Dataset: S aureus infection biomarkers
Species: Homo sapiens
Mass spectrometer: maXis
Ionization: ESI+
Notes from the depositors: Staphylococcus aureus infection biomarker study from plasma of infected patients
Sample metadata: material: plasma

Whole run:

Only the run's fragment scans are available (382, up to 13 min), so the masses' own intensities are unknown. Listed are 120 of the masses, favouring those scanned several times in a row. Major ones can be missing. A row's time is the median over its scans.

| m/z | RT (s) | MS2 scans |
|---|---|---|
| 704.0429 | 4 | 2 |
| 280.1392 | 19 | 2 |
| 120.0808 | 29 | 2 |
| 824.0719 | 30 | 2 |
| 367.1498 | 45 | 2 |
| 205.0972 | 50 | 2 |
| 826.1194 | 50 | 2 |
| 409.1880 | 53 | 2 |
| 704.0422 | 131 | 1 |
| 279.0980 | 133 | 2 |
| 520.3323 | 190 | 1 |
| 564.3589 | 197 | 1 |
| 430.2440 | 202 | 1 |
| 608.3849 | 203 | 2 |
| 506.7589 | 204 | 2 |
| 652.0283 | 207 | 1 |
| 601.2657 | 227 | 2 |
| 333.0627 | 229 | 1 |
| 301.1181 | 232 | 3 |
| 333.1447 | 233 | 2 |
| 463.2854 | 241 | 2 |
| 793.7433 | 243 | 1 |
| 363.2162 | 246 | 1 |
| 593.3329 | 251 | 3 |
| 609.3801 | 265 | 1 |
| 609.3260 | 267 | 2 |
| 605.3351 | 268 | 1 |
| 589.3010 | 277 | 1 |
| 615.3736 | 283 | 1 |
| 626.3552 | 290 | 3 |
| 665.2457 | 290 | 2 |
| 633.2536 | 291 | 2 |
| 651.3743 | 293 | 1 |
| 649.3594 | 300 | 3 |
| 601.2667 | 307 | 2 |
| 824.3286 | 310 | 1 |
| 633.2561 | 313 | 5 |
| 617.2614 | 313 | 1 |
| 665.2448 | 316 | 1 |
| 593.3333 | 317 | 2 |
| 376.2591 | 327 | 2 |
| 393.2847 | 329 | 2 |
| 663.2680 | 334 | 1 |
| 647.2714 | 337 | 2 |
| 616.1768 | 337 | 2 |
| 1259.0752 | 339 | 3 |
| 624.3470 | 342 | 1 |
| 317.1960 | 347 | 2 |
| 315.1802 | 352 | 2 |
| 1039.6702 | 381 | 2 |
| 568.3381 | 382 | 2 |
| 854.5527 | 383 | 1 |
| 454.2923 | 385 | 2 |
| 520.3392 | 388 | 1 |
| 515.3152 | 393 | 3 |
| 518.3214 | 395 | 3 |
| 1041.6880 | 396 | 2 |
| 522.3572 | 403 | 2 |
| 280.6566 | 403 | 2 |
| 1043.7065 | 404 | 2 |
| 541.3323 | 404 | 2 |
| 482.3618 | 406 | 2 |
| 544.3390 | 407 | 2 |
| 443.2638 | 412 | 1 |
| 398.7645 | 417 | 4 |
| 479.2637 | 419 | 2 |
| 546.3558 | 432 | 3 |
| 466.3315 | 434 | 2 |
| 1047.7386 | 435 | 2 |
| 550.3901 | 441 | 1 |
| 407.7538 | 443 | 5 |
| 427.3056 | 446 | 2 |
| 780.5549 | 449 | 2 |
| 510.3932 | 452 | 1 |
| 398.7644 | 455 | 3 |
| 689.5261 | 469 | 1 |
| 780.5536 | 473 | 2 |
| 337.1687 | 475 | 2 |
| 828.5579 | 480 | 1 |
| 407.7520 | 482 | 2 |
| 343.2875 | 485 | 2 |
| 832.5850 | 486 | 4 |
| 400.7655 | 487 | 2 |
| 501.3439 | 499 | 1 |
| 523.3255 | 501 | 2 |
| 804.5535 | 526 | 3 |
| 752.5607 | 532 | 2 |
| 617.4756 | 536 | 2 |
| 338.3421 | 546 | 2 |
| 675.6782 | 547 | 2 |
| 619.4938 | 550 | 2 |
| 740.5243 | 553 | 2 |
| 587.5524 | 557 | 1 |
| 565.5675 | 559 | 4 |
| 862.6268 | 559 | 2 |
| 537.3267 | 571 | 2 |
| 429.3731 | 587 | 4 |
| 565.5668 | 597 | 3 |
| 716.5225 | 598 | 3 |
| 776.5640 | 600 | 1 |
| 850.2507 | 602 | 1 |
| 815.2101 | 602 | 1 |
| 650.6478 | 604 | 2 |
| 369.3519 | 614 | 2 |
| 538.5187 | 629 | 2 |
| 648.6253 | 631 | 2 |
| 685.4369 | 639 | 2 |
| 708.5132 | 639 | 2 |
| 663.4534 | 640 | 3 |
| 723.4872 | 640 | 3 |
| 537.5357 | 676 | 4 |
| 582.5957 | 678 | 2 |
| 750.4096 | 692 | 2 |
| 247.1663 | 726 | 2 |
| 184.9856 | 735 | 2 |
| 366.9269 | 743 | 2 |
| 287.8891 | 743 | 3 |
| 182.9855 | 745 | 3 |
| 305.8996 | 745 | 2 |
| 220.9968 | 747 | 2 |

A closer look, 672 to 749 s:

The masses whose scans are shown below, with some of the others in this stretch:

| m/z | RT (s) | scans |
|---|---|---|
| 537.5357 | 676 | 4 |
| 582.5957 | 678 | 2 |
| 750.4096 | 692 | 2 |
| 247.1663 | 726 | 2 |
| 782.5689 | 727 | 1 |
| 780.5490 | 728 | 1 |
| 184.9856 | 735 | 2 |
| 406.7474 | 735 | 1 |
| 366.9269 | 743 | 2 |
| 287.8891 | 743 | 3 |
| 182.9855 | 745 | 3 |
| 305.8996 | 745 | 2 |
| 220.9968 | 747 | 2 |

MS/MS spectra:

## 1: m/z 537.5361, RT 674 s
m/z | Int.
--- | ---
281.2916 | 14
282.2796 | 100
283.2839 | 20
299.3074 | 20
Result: [M+H]+ of C34H68N2O2; a weak lead is N-[2-(hexadecanoylamino)ethyl]hexadecanamide, CCCCCCCCCCCCCCCC(=O)NCCNC(=O)CCCCCCCCCCCCCCC or something close to it. Estimated probability 0.68. Class: Fatty Acyls.
Peak formulas, by exact mass: 299.3074 C18H39N2O+ | 282.2796 C18H36NO+

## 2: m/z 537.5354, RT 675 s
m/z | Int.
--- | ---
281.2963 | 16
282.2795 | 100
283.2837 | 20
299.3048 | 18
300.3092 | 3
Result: [M+H]+ of C34H68N2O2; a weak lead is N-[2-(hexadecanoylamino)ethyl]hexadecanamide, CCCCCCCCCCCCCCCC(=O)NCCNC(=O)CCCCCCCCCCCCCCC or something close to it. Estimated probability 0.68. Class: Fatty Acyls.
Peak formulas, by exact mass: 299.3048 C18H39N2O+ | 282.2795 C18H36NO+ | 281.2963 C18H37N2+

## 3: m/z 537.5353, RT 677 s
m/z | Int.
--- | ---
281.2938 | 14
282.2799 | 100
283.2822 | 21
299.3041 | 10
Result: [M+H]+ of C34H68N2O2; a weak lead is N-[2-(hexadecanoylamino)ethyl]hexadecanamide, CCCCCCCCCCCCCCCC(=O)NCCNC(=O)CCCCCCCCCCCCCCC or something close to it. Estimated probability 0.68. Class: Fatty Acyls.
Peak formulas, by exact mass: 299.3041 C18H39N2O+ | 282.2799 C18H36NO+ | 281.2938 C18H37N2+

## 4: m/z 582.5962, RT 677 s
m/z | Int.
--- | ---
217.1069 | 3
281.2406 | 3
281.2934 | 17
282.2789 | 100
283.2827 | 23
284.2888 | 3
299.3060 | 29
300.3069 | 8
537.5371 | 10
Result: [M+NH4]+ of C36H72N2O2; probably N-[2-(hexadecanoylamino)ethyl]octadecanamide, CCCCCCCCCCCCCCCCCC(=O)NCCNC(=O)CCCCCCCCCCCCCCC or a near isomer. Estimated probability 0.71.
Peak formulas, by exact mass: 537.5371 C34H69N2O2+ (loss of C2H7N) | 299.3060 C18H39N2O+ | 282.2789 C18H36NO+ | 281.2934 C18H37N2+

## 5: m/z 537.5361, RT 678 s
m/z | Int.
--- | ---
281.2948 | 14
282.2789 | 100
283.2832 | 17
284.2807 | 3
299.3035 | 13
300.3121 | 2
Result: [M+H]+ of C34H68N2O2; a weak lead is N-[2-(hexadecanoylamino)ethyl]hexadecanamide, CCCCCCCCCCCCCCCC(=O)NCCNC(=O)CCCCCCCCCCCCCCC or something close to it. Estimated probability 0.68. Class: Fatty Acyls.
Peak formulas, by exact mass: 282.2789 C18H36NO+ | 281.2948 C18H37N2+

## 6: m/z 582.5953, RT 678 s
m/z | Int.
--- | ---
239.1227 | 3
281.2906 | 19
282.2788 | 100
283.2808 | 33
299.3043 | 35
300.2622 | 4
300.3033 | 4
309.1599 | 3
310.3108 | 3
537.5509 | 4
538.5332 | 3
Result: [M+NH4]+ of C36H72N2O2; probably N-[2-(hexadecanoylamino)ethyl]octadecanamide, CCCCCCCCCCCCCCCCCC(=O)NCCNC(=O)CCCCCCCCCCCCCCC or a near isomer. Estimated probability 0.70.
Peak formulas, by exact mass: 299.3043 C18H39N2O+ | 282.2788 C18H36NO+

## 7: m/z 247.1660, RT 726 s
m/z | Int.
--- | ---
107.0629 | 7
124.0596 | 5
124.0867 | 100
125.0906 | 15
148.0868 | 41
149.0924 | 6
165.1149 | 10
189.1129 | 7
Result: Best ion formula, uncertain: C12H19N6+. Estimated probability 0.74.
Peak formulas, by exact mass: 189.1129 C10H13N4+ (loss of C2H6N2) | 148.0868 C8H10N3+ (loss of C4H9N3) | 124.0867 C6H10N3+

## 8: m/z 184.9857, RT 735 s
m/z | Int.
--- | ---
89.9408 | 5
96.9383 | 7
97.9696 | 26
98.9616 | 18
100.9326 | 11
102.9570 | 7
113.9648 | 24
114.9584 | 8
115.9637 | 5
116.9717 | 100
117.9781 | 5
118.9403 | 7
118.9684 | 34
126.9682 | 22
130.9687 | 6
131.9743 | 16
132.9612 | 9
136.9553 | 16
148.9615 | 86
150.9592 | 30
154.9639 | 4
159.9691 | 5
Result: Likely inorganic or metal-containing ion. Estimated probability 0.80.

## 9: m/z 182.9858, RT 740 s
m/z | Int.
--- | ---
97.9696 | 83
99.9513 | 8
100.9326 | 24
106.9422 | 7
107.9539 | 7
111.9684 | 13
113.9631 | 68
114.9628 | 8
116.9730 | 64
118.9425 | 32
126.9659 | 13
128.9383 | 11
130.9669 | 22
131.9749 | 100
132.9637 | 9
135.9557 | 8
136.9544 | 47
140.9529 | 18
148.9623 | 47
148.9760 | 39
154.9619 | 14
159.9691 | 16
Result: Likely inorganic or metal-containing ion. Estimated probability 0.80.

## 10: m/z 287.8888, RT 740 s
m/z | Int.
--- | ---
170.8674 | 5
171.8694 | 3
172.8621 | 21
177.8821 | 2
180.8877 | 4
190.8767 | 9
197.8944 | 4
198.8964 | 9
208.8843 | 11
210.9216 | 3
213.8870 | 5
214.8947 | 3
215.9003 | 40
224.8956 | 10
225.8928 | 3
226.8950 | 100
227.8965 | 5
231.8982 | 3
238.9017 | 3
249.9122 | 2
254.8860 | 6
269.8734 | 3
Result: Likely inorganic or metal-containing ion. Estimated probability 0.80.

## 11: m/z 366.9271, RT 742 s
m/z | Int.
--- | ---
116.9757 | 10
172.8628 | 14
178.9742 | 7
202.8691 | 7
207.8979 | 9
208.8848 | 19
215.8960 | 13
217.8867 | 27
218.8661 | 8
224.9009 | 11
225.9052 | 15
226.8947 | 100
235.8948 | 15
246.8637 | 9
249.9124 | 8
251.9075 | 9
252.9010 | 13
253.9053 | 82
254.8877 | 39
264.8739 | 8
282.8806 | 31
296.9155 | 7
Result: Likely inorganic or metal-containing ion. Estimated probability 0.80.

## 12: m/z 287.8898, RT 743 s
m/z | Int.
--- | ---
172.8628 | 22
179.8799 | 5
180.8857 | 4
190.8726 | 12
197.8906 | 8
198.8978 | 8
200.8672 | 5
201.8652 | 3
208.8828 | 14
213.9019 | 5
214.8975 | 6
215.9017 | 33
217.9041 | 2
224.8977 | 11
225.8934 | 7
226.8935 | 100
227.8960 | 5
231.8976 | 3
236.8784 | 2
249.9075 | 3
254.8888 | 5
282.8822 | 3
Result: Likely inorganic or metal-containing ion. Estimated probability 0.80.

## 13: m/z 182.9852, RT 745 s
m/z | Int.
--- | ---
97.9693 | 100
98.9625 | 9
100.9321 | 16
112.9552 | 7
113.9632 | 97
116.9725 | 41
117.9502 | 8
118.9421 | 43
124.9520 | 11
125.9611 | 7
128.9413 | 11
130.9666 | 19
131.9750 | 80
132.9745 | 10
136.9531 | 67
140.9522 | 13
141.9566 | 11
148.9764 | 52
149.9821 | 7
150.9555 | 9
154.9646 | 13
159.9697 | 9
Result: Likely inorganic or metal-containing ion. Estimated probability 0.80.

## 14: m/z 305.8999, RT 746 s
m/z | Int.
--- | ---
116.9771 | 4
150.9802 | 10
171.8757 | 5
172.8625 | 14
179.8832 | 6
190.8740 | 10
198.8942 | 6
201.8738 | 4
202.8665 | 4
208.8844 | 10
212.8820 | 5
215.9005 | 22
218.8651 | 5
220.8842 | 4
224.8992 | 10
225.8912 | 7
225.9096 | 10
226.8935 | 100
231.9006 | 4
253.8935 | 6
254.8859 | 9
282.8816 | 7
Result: Likely inorganic or metal-containing ion. Estimated probability 0.80.

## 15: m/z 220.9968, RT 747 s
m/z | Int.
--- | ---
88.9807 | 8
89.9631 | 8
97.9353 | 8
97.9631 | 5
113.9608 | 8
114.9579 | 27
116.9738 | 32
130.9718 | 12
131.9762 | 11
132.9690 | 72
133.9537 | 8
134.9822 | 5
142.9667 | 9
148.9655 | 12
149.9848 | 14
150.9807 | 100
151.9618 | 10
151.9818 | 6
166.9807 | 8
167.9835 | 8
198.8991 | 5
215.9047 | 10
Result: Likely inorganic or metal-containing ion. Estimated probability 0.80.

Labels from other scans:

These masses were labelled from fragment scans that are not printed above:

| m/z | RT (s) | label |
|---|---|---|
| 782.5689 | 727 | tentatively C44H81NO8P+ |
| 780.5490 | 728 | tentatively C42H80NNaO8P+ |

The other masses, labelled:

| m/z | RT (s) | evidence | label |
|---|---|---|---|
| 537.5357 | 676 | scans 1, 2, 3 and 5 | tentatively N-[2-(hexadecanoylamino)ethyl]hexadecanamide or an isomer, C34H68N2O2 [M+H]+, usually a lab contaminant |
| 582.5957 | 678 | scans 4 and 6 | likely N-[2-(hexadecanoylamino)ethyl]octadecanamide or an isomer, C36H72N2O2 [M+NH4]+, usually a lab contaminant |
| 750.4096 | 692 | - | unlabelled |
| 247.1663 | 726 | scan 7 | tentatively C12H19N6+ |
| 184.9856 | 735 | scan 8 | probably an inorganic or metal-containing ion |
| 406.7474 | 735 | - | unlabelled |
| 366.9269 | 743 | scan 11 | probably an inorganic or metal-containing ion |
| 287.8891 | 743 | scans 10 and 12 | probably an inorganic or metal-containing ion |
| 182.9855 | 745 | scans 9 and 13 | probably an inorganic or metal-containing ion |
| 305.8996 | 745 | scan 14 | probably an inorganic or metal-containing ion |
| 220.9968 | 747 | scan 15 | probably an inorganic or metal-containing ion |